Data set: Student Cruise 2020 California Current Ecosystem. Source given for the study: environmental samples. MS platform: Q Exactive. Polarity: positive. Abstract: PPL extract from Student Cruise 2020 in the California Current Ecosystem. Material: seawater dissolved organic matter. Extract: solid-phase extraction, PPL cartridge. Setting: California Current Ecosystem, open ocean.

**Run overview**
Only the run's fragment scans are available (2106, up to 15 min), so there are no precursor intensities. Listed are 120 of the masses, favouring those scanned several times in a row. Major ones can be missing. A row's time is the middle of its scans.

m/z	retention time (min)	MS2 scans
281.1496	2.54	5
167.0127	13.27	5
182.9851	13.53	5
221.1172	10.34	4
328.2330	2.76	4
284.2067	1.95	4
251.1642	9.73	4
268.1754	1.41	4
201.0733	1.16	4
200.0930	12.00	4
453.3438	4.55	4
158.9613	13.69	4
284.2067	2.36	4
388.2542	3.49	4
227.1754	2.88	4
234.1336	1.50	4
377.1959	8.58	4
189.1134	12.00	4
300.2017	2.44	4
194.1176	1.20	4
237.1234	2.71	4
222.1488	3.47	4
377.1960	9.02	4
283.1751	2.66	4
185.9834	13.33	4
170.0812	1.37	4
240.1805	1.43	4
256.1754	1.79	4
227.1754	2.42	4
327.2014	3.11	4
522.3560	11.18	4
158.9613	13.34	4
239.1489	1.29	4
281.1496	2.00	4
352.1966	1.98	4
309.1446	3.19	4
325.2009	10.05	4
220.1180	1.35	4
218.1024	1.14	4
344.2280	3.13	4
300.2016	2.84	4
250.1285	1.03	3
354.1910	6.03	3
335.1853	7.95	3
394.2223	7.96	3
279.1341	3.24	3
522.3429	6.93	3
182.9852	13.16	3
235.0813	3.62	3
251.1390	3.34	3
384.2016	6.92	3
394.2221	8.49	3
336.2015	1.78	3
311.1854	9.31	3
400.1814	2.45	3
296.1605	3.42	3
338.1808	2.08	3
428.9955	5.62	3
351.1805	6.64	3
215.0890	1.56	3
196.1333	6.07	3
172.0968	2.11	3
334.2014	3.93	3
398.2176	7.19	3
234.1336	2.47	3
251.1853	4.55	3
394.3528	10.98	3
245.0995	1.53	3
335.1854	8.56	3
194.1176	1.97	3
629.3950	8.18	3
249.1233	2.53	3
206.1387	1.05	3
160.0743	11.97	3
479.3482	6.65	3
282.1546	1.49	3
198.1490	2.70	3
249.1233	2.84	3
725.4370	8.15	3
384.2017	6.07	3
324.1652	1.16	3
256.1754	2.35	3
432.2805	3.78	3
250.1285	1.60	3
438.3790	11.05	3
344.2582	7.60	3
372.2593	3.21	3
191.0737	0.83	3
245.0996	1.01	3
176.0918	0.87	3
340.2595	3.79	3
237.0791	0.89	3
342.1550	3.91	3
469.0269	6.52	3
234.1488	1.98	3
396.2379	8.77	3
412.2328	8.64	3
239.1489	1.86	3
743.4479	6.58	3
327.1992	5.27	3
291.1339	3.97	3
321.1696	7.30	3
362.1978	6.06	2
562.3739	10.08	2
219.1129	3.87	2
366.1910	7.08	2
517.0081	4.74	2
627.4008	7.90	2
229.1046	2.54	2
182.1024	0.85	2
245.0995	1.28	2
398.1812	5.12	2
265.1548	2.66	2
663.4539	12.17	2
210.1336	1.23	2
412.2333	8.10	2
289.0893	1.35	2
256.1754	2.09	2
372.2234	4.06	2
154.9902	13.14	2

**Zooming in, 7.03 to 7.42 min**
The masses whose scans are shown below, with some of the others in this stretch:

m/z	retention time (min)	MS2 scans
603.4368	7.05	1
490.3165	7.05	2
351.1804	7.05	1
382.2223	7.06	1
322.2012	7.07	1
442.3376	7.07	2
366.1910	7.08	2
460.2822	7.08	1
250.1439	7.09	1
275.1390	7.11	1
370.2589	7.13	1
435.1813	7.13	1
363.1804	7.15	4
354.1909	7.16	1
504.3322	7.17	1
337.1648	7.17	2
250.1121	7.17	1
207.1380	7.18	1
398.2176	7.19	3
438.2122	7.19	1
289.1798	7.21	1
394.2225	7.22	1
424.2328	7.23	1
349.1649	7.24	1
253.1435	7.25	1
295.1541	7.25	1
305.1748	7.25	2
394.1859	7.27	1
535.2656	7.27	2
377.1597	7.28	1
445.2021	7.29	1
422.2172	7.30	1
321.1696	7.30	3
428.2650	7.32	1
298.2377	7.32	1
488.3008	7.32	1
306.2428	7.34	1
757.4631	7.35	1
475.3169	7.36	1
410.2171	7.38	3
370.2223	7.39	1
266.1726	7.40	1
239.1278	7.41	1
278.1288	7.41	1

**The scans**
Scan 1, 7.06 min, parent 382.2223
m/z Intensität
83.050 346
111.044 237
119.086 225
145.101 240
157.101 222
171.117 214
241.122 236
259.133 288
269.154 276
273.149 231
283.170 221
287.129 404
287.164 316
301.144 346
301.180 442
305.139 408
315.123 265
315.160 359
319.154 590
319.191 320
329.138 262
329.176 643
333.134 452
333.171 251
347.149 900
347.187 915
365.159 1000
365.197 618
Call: Likely formula C20H28O6 ([M+NH4]+, ion C20H32NO6+). Estimated probability 0.97.
Assigned peaks:
- m/z 365.197 C20H29O6+ (NH3 lost)
- m/z 347.187 C20H27O5+ (H2O + NH3 lost)
- m/z 333.171 C19H25O5+
- m/z 329.176 C20H25O4+ (2 H2O + NH3 lost)
- m/z 319.191 C19H27O4+ (CH5NO2 lost)
- m/z 319.154 C18H23O5+
- m/z 315.160 C19H23O4+
- m/z 305.139 C17H21O5+
- m/z 301.180 C19H25O3+
- m/z 301.144 C18H21O4+
- m/z 287.164 C18H23O3+
- m/z 287.129 C17H19O4+
- m/z 283.170 C19H23O2+
- m/z 273.149 C17H21O3+
- m/z 269.154 C18H21O2+
- m/z 171.117 C13H15+
- m/z 157.101 C12H13+
- m/z 145.101 C11H13+
- m/z 119.086 C9H11+
- m/z 111.044 C6H7O2+
- m/z 83.050 C5H7O+

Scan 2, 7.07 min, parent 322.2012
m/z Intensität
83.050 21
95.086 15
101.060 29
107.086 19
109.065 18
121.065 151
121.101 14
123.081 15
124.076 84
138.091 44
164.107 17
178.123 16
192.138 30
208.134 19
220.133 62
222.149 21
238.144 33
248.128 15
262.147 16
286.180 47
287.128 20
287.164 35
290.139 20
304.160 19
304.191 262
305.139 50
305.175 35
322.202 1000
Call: Composition C18H28NO4+; not identified further. Estimated probability 1.00.
Assigned peaks:
- m/z 322.202 precursor
- m/z 305.175 C18H25O4+ (NH3 lost)
- m/z 304.191 C18H26NO3+ (H2O lost)
- m/z 287.164 C18H23O3+ (H2O + NH3 lost)
- m/z 286.180 C18H24NO2+ (2 H2O lost)
- m/z 248.128 C14H18NO3+ (C4H10O lost)
- m/z 238.144 C13H20NO3+ (C5H8O lost)
- m/z 222.149 C13H20NO2+ (C5H8O2 lost)
- m/z 220.133 C13H18NO2+ (C5H10O2 lost)
- m/z 208.134 C12H18NO2+ (C6H10O2 lost)
- m/z 192.138 C12H18NO+ (C6H10O3 lost)
- m/z 178.123 C11H16NO+ (C7H12O3 lost)
- m/z 164.107 C10H14NO+ (C8H14O3 lost)
- m/z 138.091 C8H12NO+ (C10H16O3 lost)
- m/z 124.076 C7H10NO+ (C11H18O3 lost)
- m/z 123.081 C8H11O+ (C10H17NO3 lost)
- m/z 121.101 C9H13+
- m/z 121.065 C8H9O+
- m/z 109.065 C7H9O+
- m/z 107.086 C8H11+
- m/z 101.060 C5H9O2+
- m/z 95.086 C7H11+
- m/z 83.050 C5H7O+

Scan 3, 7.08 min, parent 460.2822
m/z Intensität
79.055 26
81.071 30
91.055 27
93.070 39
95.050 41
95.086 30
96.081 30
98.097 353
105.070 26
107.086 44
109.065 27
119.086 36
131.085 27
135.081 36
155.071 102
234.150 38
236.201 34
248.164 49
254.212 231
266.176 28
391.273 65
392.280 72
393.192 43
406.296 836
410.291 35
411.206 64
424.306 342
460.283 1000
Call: Mass differences fit HCl to 424.306. Low-mass fragments fit 155.071 C8H11O3+, 107.086 C8H11+, 98.097 C6H12N+.

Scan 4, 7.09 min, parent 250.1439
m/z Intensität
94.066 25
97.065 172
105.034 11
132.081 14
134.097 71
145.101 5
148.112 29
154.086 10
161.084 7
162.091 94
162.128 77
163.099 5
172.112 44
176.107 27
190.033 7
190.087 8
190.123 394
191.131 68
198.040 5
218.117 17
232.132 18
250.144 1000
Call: Composition C14H20NO3+; not identified further. Estimated probability 1.00.
Assigned peaks:
- m/z 250.144 precursor
- m/z 218.117 C13H16NO2+ (CH4O lost)
- m/z 191.131 C12H17NO+•
- m/z 190.123 C12H16NO+ (C2H4O2 lost)
- m/z 176.107 C11H14NO+ (C3H6O2 lost)
- m/z 172.112 C12H14N+ (C2H6O3 lost)
- m/z 162.128 C11H16N+ (C3H4O3 lost)
- m/z 162.091 C10H12NO+ (C4H8O2 lost)
- m/z 148.112 C10H14N+ (C4H6O3 lost)
- m/z 134.097 C9H12N+ (C5H8O3 lost)
- m/z 97.065 C6H9O+ (C8H11NO2 lost)
- m/z 94.066 C6H8N+ (C8H12O3 lost)

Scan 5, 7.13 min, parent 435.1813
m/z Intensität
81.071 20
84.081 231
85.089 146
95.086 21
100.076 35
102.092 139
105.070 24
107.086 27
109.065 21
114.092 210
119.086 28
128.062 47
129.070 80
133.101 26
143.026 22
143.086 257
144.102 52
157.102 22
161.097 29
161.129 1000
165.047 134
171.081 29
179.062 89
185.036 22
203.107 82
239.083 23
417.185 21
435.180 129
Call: Low-mass fragments fit 161.129 C7H17N2O2+, 144.102 C7H14NO2+, 143.086 C11H11+, 129.070 C10H9+, 114.092 C6H12NO+, 102.092 C5H12NO+, 84.081 C5H10N+. Possible markers: 84.081 (lysine or pipecolate immonium).

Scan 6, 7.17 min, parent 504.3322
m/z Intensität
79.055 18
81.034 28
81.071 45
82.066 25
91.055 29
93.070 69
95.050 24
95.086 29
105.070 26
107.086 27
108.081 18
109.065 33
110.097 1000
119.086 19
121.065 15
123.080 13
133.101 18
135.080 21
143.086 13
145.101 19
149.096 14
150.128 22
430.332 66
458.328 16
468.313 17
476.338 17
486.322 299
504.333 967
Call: Composition C29H46NO6+; not identified further. Estimated probability 1.00.
Assigned peaks:
- m/z 504.333 precursor
- m/z 486.322 C29H44NO5+ (H2O lost)
- m/z 430.332 C27H44NO3+ (C2H2O3 lost)
- m/z 110.097 C7H12N+
- m/z 93.070 C7H9+
- m/z 81.071 C6H9+

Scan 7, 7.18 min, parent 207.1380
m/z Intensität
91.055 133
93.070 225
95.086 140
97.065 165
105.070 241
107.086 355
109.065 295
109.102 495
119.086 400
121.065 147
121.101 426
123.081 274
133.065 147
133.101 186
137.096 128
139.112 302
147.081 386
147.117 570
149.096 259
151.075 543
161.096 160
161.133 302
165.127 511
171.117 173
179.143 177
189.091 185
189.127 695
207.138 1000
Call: Composition C13H19O2+; not identified further. Estimated probability 1.00.
Assigned peaks:
- m/z 207.138 precursor
- m/z 189.127 C13H17O+ (H2O lost)
- m/z 179.143 C12H19O+ (CO lost)
- m/z 171.117 C13H15+ (2 H2O lost)
- m/z 165.127 C11H17O+ (C2H2O lost)
- m/z 161.133 C12H17+ (CH2O2 lost)
- m/z 161.096 C11H13O+ (C2H6O lost)
- m/z 151.075 C9H11O2+ (C4H8 lost)
- m/z 149.096 C10H13O+ (C3H6O lost)
- m/z 147.117 C11H15+ (C2H4O2 lost)
- m/z 147.081 C10H11O+ (C3H8O lost)
- m/z 139.112 C9H15O+ (C4H4O lost)
- m/z 137.096 C9H13O+ (C4H6O lost)
- m/z 133.065 C9H9O+ (C4H10O lost)
- m/z 123.081 C8H11O+ (C5H8O lost)
- m/z 121.101 C9H13+ (C4H6O2 lost)
- m/z 121.065 C8H9O+ (C5H10O lost)
- m/z 119.086 C9H11+ (C4H8O2 lost)
- m/z 109.102 C8H13+ (C5H6O2 lost)
- m/z 109.065 C7H9O+ (C6H10O lost)
- m/z 107.086 C8H11+ (C5H8O2 lost)
- m/z 105.070 C8H9+ (C5H10O2 lost)
- m/z 97.065 C6H9O+ (C7H10O lost)
- m/z 95.086 C7H11+ (C6H8O2 lost)
- m/z 93.070 C7H9+ (C6H10O2 lost)
- m/z 91.055 C7H7+ (C6H12O2 lost)

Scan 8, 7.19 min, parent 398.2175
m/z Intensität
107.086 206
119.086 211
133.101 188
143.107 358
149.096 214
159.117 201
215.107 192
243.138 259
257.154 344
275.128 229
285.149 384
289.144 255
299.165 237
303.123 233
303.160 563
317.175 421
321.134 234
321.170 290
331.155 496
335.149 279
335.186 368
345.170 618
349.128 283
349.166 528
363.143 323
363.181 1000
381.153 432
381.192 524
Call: Composition C20H32NO7+; not identified further. Estimated probability 1.00.
Assigned peaks:
- m/z 381.192 C20H29O7+ (NH3 lost)
- m/z 363.181 C20H27O6+ (H2O + NH3 lost)
- m/z 349.166 C19H25O6+
- m/z 345.170 C20H25O5+ (2 H2O + NH3 lost)
- m/z 335.186 C19H27O5+ (CH5NO2 lost)
- m/z 335.149 C18H23O6+
- m/z 331.155 C19H23O5+
- m/z 321.170 C18H25O5+ (C2H7NO2 lost)
- m/z 321.134 C17H21O6+
- m/z 317.175 C19H25O4+
- m/z 303.160 C18H23O4+
- m/z 303.123 C17H19O5+
- m/z 299.165 C19H23O3+
- m/z 289.144 C17H21O4+
- m/z 285.149 C18H21O3+
- m/z 257.154 C17H21O2+
- m/z 215.107 C14H15O2+
- m/z 159.117 C12H15+
- m/z 149.096 C10H13O+
- m/z 143.107 C8H15O2+
- m/z 119.086 C9H11+
- m/z 107.086 C8H11+

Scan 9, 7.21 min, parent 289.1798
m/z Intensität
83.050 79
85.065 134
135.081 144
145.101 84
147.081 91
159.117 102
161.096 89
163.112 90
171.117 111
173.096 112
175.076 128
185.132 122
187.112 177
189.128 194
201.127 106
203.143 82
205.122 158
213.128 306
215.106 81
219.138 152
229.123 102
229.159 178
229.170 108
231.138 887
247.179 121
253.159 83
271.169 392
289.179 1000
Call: Composition C18H25O3+; not identified further. Estimated probability 1.00.
Assigned peaks:
- m/z 289.179 precursor
- m/z 253.159 C18H21O+ (2 H2O lost)
- m/z 231.138 C15H19O2+ (C3H6O lost)
- m/z 229.159 C16H21O+ (C2H4O2 lost)
- m/z 229.123 C15H17O2+ (C3H8O lost)
- m/z 219.138 C14H19O2+ (C4H6O lost)
- m/z 213.128 C15H17O+ (C3H8O2 lost)
- m/z 205.122 C13H17O2+ (C5H8O lost)
- m/z 203.143 C14H19O+ (C4H6O2 lost)
- m/z 201.127 C14H17O+ (C4H8O2 lost)
- m/z 189.128 C13H17O+ (C5H8O2 lost)
- m/z 187.112 C13H15O+ (C5H10O2 lost)
- m/z 185.132 C14H17+ (C4H8O3 lost)
- m/z 175.076 C11H11O2+ (C7H14O lost)
- m/z 173.096 C12H13O+ (C6H12O2 lost)
- m/z 171.117 C13H15+ (C5H10O3 lost)
- m/z 163.112 C11H15O+ (C7H10O2 lost)
- m/z 161.096 C11H13O+ (C7H12O2 lost)
- m/z 159.117 C12H15+ (C6H10O3 lost)
- m/z 147.081 C10H11O+ (C8H14O2 lost)
- m/z 145.101 C11H13+ (C7H12O3 lost)
- m/z 135.081 C9H11O+ (C9H14O2 lost)
- m/z 85.065 C5H9O+
- m/z 83.050 C5H7O+

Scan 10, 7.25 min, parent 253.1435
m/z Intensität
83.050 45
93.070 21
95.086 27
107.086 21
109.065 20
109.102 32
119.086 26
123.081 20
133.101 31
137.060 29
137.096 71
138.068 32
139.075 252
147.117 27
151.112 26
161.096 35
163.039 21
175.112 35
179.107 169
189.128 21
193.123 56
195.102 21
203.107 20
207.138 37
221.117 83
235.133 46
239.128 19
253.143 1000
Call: Likely formula C14H20O4 ([M+H]+, ion C14H21O4+). Estimated probability 0.86.
Assigned peaks:
- m/z 253.143 precursor
- m/z 239.128 C13H19O4+ (CH2 lost)
- m/z 235.133 C14H19O3+ (H2O lost)
- m/z 221.117 C13H17O3+ (CH4O lost)
- m/z 207.138 C13H19O2+ (CH2O2 lost)
- m/z 203.107 C13H15O2+
- m/z 195.102 C11H15O3+ (C3H6O lost)
- m/z 193.123 C12H17O2+ (C2H4O2 lost)
- m/z 189.128 C13H17O+ (CH2O2 + H2O lost)
- m/z 179.107 C11H15O2+ (C3H6O2 lost)
- m/z 175.112 C12H15O+ (C2H6O3 lost)
- m/z 161.096 C11H13O+ (C3H8O3 lost)
- m/z 151.112 C10H15O+ (C4H6O3 lost)
- m/z 147.117 C11H15+ (C3H6O4 lost)
- m/z 139.075 C8H11O2+ (C6H10O2 lost)
- m/z 138.068 C8H10O2+•
- m/z 137.096 C9H13O+ (C5H8O3 lost)
- m/z 137.060 C8H9O2+ (C6H12O2 lost)
- m/z 123.081 C8H11O+ (C6H10O3 lost)
- m/z 119.086 C9H11+ (C5H10O4 lost)
- m/z 109.102 C8H13+ (C6H8O4 lost)
- m/z 109.065 C7H9O+ (C7H12O3 lost)
- m/z 107.086 C8H11+ (C6H10O4 lost)
- m/z 95.086 C7H11+ (C7H10O4 lost)
- m/z 93.070 C7H9+ (C7H12O4 lost)
- m/z 83.050 C5H7O+ (C9H14O3 lost)

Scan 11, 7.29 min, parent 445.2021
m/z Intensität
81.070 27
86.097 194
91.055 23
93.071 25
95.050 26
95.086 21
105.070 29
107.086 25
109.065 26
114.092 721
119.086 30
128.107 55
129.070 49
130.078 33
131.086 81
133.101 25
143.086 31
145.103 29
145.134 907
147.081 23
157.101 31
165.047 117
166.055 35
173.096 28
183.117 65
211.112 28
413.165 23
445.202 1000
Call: Low-mass fragments fit 145.134 C7H17N2O+, 131.086 C10H11+, 129.070 C10H9+, 128.107 C7H14NO+, 114.092 C6H12NO+, 86.097 C5H12N+. Possible markers: 86.097 (leucine or isoleucine immonium).

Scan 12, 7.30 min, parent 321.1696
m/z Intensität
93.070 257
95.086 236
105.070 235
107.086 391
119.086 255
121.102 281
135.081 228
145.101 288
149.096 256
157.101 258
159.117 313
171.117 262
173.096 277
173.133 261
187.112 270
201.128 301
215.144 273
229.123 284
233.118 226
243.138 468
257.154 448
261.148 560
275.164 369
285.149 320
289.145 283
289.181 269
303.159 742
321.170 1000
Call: Composition C18H25O5+; not identified further. Estimated probability 1.00.
Assigned peaks:
- m/z 321.170 precursor
- m/z 303.159 C18H23O4+ (H2O lost)
- m/z 289.145 C17H21O4+ (CH4O lost)
- m/z 285.149 C18H21O3+ (2 H2O lost)
- m/z 275.164 C17H23O3+ (CH2O2 lost)
- m/z 261.148 C16H21O3+ (C2H4O2 lost)
- m/z 257.154 C17H21O2+ (CH2O2 + H2O lost)
- m/z 243.138 C16H19O2+ (C2H6O3 lost)
- m/z 233.118 C14H17O3+ (C4H8O2 lost)
- m/z 229.123 C15H17O2+ (C3H8O3 lost)
- m/z 215.144 C15H19O+ (C3H6O4 lost)
- m/z 201.128 C14H17O+ (C4H8O4 lost)
- m/z 187.112 C13H15O+ (C5H10O4 lost)
- m/z 173.133 C13H17+ (C5H8O5 lost)
- m/z 173.096 C12H13O+ (C6H12O4 lost)
- m/z 171.117 C13H15+ (C5H10O5 lost)
- m/z 159.117 C12H15+ (C6H10O5 lost)
- m/z 157.101 C12H13+ (C6H12O5 lost)
- m/z 149.096 C10H13O+ (C8H12O4 lost)
- m/z 145.101 C11H13+ (C7H12O5 lost)
- m/z 135.081 C9H11O+ (C9H14O4 lost)
- m/z 121.102 C9H13+
- m/z 119.086 C9H11+
- m/z 107.086 C8H11+
- m/z 105.070 C8H9+
- m/z 95.086 C7H11+
- m/z 93.070 C7H9+

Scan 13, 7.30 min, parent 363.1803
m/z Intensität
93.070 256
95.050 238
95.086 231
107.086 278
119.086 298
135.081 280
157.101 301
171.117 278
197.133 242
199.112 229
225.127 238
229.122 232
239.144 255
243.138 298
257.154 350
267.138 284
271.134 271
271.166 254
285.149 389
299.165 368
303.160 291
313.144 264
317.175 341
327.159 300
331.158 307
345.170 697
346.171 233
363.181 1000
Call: Composition C20H27O6+; not identified further. Estimated probability 1.00.
Assigned peaks:
- m/z 363.181 precursor
- m/z 345.170 C20H25O5+ (H2O lost)
- m/z 327.159 C20H23O4+ (2 H2O lost)
- m/z 317.175 C19H25O4+ (CH2O2 lost)
- m/z 313.144 C19H21O4+
- m/z 303.160 C18H23O4+ (C2H4O2 lost)
- m/z 299.165 C19H23O3+ (CH2O2 + H2O lost)
- m/z 285.149 C18H21O3+ (C2H6O3 lost)
- m/z 271.134 C17H19O3+ (C3H8O3 lost)
- m/z 267.138 C18H19O2+
- m/z 257.154 C17H21O2+ (C3H6O4 lost)
- m/z 243.138 C16H19O2+ (C4H8O4 lost)
- m/z 239.144 C17H19O+ (C3H8O5 lost)
- m/z 229.122 C15H17O2+ (C5H10O4 lost)
- m/z 225.127 C16H17O+ (C4H10O5 lost)
- m/z 199.112 C14H15O+ (C6H12O5 lost)
- m/z 197.133 C15H17+ (C5H10O6 lost)
- m/z 171.117 C13H15+ (C7H12O6 lost)
- m/z 157.101 C12H13+
- m/z 135.081 C9H11O+
- m/z 119.086 C9H11+
- m/z 107.086 C8H11+
- m/z 95.086 C7H11+
- m/z 95.050 C6H7O+
- m/z 93.070 C7H9+

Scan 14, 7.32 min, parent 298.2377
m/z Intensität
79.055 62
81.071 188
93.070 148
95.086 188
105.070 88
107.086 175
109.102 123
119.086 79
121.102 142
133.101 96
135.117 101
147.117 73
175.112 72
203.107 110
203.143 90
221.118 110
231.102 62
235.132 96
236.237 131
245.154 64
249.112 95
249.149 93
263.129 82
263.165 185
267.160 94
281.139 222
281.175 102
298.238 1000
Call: Ion formula probably C17H32NO3+. Estimated probability 0.56.
Assigned peaks:
- m/z 298.238 precursor
- m/z 236.237 C16H30N+ (CH2O3 lost)
- m/z 203.143 C14H19O+
- m/z 147.117 C11H15+
- m/z 135.117 C10H15+ (C7H17NO3 lost)
- m/z 121.102 C9H13+ (C8H19NO3 lost)
- m/z 119.086 C9H11+
- m/z 109.102 C8H13+ (C9H19NO3 lost)
- m/z 107.086 C8H11+ (C9H21NO3 lost)
- m/z 105.070 C8H9+
- m/z 95.086 C7H11+
- m/z 93.070 C7H9+
- m/z 81.071 C6H9+
- m/z 79.055 C6H7+

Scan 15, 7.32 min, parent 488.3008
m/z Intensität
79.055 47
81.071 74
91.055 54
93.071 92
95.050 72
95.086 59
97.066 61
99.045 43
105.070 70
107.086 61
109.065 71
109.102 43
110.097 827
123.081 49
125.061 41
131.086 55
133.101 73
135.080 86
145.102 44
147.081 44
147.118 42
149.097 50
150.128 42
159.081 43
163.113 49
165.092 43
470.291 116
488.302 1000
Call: Composition C28H42NO6+; not identified further. Estimated probability 0.99.
Assigned peaks:
- m/z 488.302 precursor
- m/z 470.291 C28H40NO5+ (H2O lost)
- m/z 165.092 C10H13O2+
- m/z 163.113 C11H15O+
- m/z 159.081 C11H11O+
- m/z 150.128 C10H16N+
- m/z 149.097 C10H13O+
- m/z 147.118 C11H15+
- m/z 147.081 C10H11O+
- m/z 145.102 C11H13+
- m/z 135.080 C9H11O+
- m/z 131.086 C10H11+
- m/z 125.061 C7H9O2+
- m/z 123.081 C8H11O+
- m/z 110.097 C7H12N+
- m/z 109.102 C8H13+
- m/z 109.065 C7H9O+
- m/z 107.086 C8H11+
- m/z 105.070 C8H9+
- m/z 99.045 C5H7O2+
- m/z 97.066 C6H9O+
- m/z 95.086 C7H11+
- m/z 95.050 C6H7O+
- m/z 93.071 C7H9+
- m/z 91.055 C7H7+
- m/z 81.071 C6H9+
- m/z 79.055 C6H7+

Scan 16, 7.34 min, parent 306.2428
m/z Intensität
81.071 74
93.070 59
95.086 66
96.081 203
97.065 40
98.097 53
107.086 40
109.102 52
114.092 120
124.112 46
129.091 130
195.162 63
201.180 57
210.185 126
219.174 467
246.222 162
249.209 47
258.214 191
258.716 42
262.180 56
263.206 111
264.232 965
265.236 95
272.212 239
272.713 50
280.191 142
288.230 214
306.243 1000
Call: Composition C19H32NO2+; not identified further. Estimated probability 0.99.
Assigned peaks:
- m/z 306.243 precursor
- m/z 264.232 C17H30NO+ (C2H2O lost)
- m/z 262.180 C16H24NO2+ (C3H8 lost)
- m/z 246.222 C17H28N+ (C2H4O2 lost)
- m/z 219.174 C15H23O+ (C4H9NO lost)
- m/z 210.185 C13H24NO+ (C6H8O lost)
- m/z 129.091 C7H13O2+ (C12H19N lost)
- m/z 124.112 C8H14N+ (C11H18O2 lost)
- m/z 114.092 C6H12NO+ (C13H20O lost)
- m/z 109.102 C8H13+ (C11H19NO2 lost)
- m/z 107.086 C8H11+ (C11H21NO2 lost)
- m/z 98.097 C6H12N+
- m/z 97.065 C6H9O+
- m/z 96.081 C6H10N+
- m/z 95.086 C7H11+
- m/z 93.070 C7H9+
- m/z 81.071 C6H9+

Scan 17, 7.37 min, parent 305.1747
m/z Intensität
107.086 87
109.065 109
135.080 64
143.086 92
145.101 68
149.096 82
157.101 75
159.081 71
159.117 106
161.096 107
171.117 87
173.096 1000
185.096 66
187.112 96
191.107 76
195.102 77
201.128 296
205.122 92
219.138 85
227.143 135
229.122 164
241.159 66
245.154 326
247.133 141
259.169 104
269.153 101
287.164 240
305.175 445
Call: Composition C18H25O4+; not identified further. Estimated probability 1.00.
Assigned peaks:
- m/z 305.175 precursor
- m/z 287.164 C18H23O3+ (H2O lost)
- m/z 269.153 C18H21O2+ (2 H2O lost)
- m/z 259.169 C17H23O2+ (CH2O2 lost)
- m/z 247.133 C15H19O3+ (C3H6O lost)
- m/z 245.154 C16H21O2+ (C2H4O2 lost)
- m/z 241.159 C17H21O+ (CH2O2 + H2O lost)
- m/z 227.143 C16H19O+ (C2H6O3 lost)
- m/z 219.138 C14H19O2+ (C4H6O2 lost)
- m/z 205.122 C13H17O2+ (C5H8O2 lost)
- m/z 201.128 C14H17O+ (C4H8O3 lost)
- m/z 195.102 C11H15O3+ (C7H10O lost)
- m/z 191.107 C12H15O2+ (C6H10O2 lost)
- m/z 187.112 C13H15O+ (C5H10O3 lost)
- m/z 185.096 C13H13O+ (C5H12O3 lost)
- m/z 173.096 C12H13O+ (C6H12O3 lost)
- m/z 171.117 C13H15+ (C5H10O4 lost)
- m/z 161.096 C11H13O+ (C7H12O3 lost)
- m/z 159.117 C12H15+ (C6H10O4 lost)
- m/z 159.081 C11H11O+ (C7H14O3 lost)
- m/z 157.101 C12H13+ (C6H12O4 lost)
- m/z 149.096 C10H13O+ (C8H12O3 lost)
- m/z 145.101 C11H13+ (C7H12O4 lost)
- m/z 143.086 C11H11+ (C7H14O4 lost)
- m/z 135.080 C9H11O+ (C9H14O3 lost)
- m/z 109.065 C7H9O+ (C11H16O3 lost)
- m/z 107.086 C8H11+ (C10H14O4 lost)

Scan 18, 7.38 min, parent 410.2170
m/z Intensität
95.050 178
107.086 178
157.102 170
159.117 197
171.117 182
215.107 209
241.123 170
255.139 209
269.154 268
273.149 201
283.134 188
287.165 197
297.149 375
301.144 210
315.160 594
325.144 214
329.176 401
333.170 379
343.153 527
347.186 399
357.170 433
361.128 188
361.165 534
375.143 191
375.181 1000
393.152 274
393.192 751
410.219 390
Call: Likely formula C21H28O7 ([M+NH4]+, ion C21H32NO7+). Estimated probability 0.95.
Assigned peaks:
- m/z 410.219 precursor
- m/z 393.192 C21H29O7+ (NH3 lost)
- m/z 375.181 C21H27O6+ (H2O + NH3 lost)
- m/z 361.165 C20H25O6+
- m/z 357.170 C21H25O5+ (2 H2O + NH3 lost)
- m/z 347.186 C20H27O5+ (CH5NO2 lost)
- m/z 333.170 C19H25O5+ (C2H7NO2 lost)
- m/z 329.176 C20H25O4+
- m/z 325.144 C20H21O4+
- m/z 315.160 C19H23O4+
- m/z 301.144 C18H21O4+
- m/z 297.149 C19H21O3+
- m/z 287.165 C18H23O3+ (C3H9NO4 lost)
- m/z 283.134 C18H19O3+
- m/z 273.149 C17H21O3+ (C4H11NO4 lost)
- m/z 269.154 C18H21O2+
- m/z 215.107 C14H15O2+ (C7H17NO5 lost)
- m/z 171.117 C13H15+
- m/z 159.117 C12H15+
- m/z 157.102 C12H13+
- m/z 107.086 C8H11+
- m/z 95.050 C6H7O+

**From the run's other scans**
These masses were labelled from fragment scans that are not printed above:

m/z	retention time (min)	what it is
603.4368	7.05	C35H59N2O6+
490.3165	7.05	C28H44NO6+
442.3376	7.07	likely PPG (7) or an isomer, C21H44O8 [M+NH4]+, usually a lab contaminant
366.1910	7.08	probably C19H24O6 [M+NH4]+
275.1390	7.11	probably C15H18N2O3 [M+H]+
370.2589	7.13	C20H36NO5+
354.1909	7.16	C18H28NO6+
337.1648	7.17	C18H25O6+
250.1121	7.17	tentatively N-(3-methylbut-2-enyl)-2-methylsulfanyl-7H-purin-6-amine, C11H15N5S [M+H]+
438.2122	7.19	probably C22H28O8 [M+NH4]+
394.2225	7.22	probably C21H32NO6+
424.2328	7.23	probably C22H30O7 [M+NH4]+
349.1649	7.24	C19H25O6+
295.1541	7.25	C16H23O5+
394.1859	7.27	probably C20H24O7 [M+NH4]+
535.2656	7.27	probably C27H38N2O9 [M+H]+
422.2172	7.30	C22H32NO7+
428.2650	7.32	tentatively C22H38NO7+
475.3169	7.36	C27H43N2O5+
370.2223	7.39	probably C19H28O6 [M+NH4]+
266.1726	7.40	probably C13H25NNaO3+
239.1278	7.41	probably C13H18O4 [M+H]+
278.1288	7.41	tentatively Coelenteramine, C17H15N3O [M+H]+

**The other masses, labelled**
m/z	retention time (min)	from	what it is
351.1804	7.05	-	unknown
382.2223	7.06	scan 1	probably C20H28O6 [M+NH4]+
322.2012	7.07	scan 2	C18H28NO4+
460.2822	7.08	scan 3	unknown
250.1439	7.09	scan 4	C14H20NO3+
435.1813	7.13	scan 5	unknown
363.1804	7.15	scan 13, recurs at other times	C20H27O6+ (perhaps background, or a peak's tail)
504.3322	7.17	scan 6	C29H46NO6+
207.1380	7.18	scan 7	C13H19O2+
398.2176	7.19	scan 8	C20H32NO7+
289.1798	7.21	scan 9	C18H25O3+
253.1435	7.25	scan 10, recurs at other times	probably C14H20O4 [M+H]+ (perhaps background, or a peak's tail)
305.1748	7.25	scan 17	C18H25O4+
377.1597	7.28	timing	probably [M+H]+ of the molecule that gives 394.1859 (C20H24O7)
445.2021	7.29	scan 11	unknown
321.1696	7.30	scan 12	C18H25O5+
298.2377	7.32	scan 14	tentatively C17H32NO3+
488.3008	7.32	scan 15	C28H42NO6+
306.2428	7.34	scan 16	C19H32NO2+
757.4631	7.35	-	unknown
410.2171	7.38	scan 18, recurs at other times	probably C21H28O7 [M+NH4]+ (perhaps background, or a peak's tail)

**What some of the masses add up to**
- At 7.27 min, 2 masses probably come from one molecule, C20H24O7: 394.1859 [M+NH4]+ and 377.1597 [M+H]+.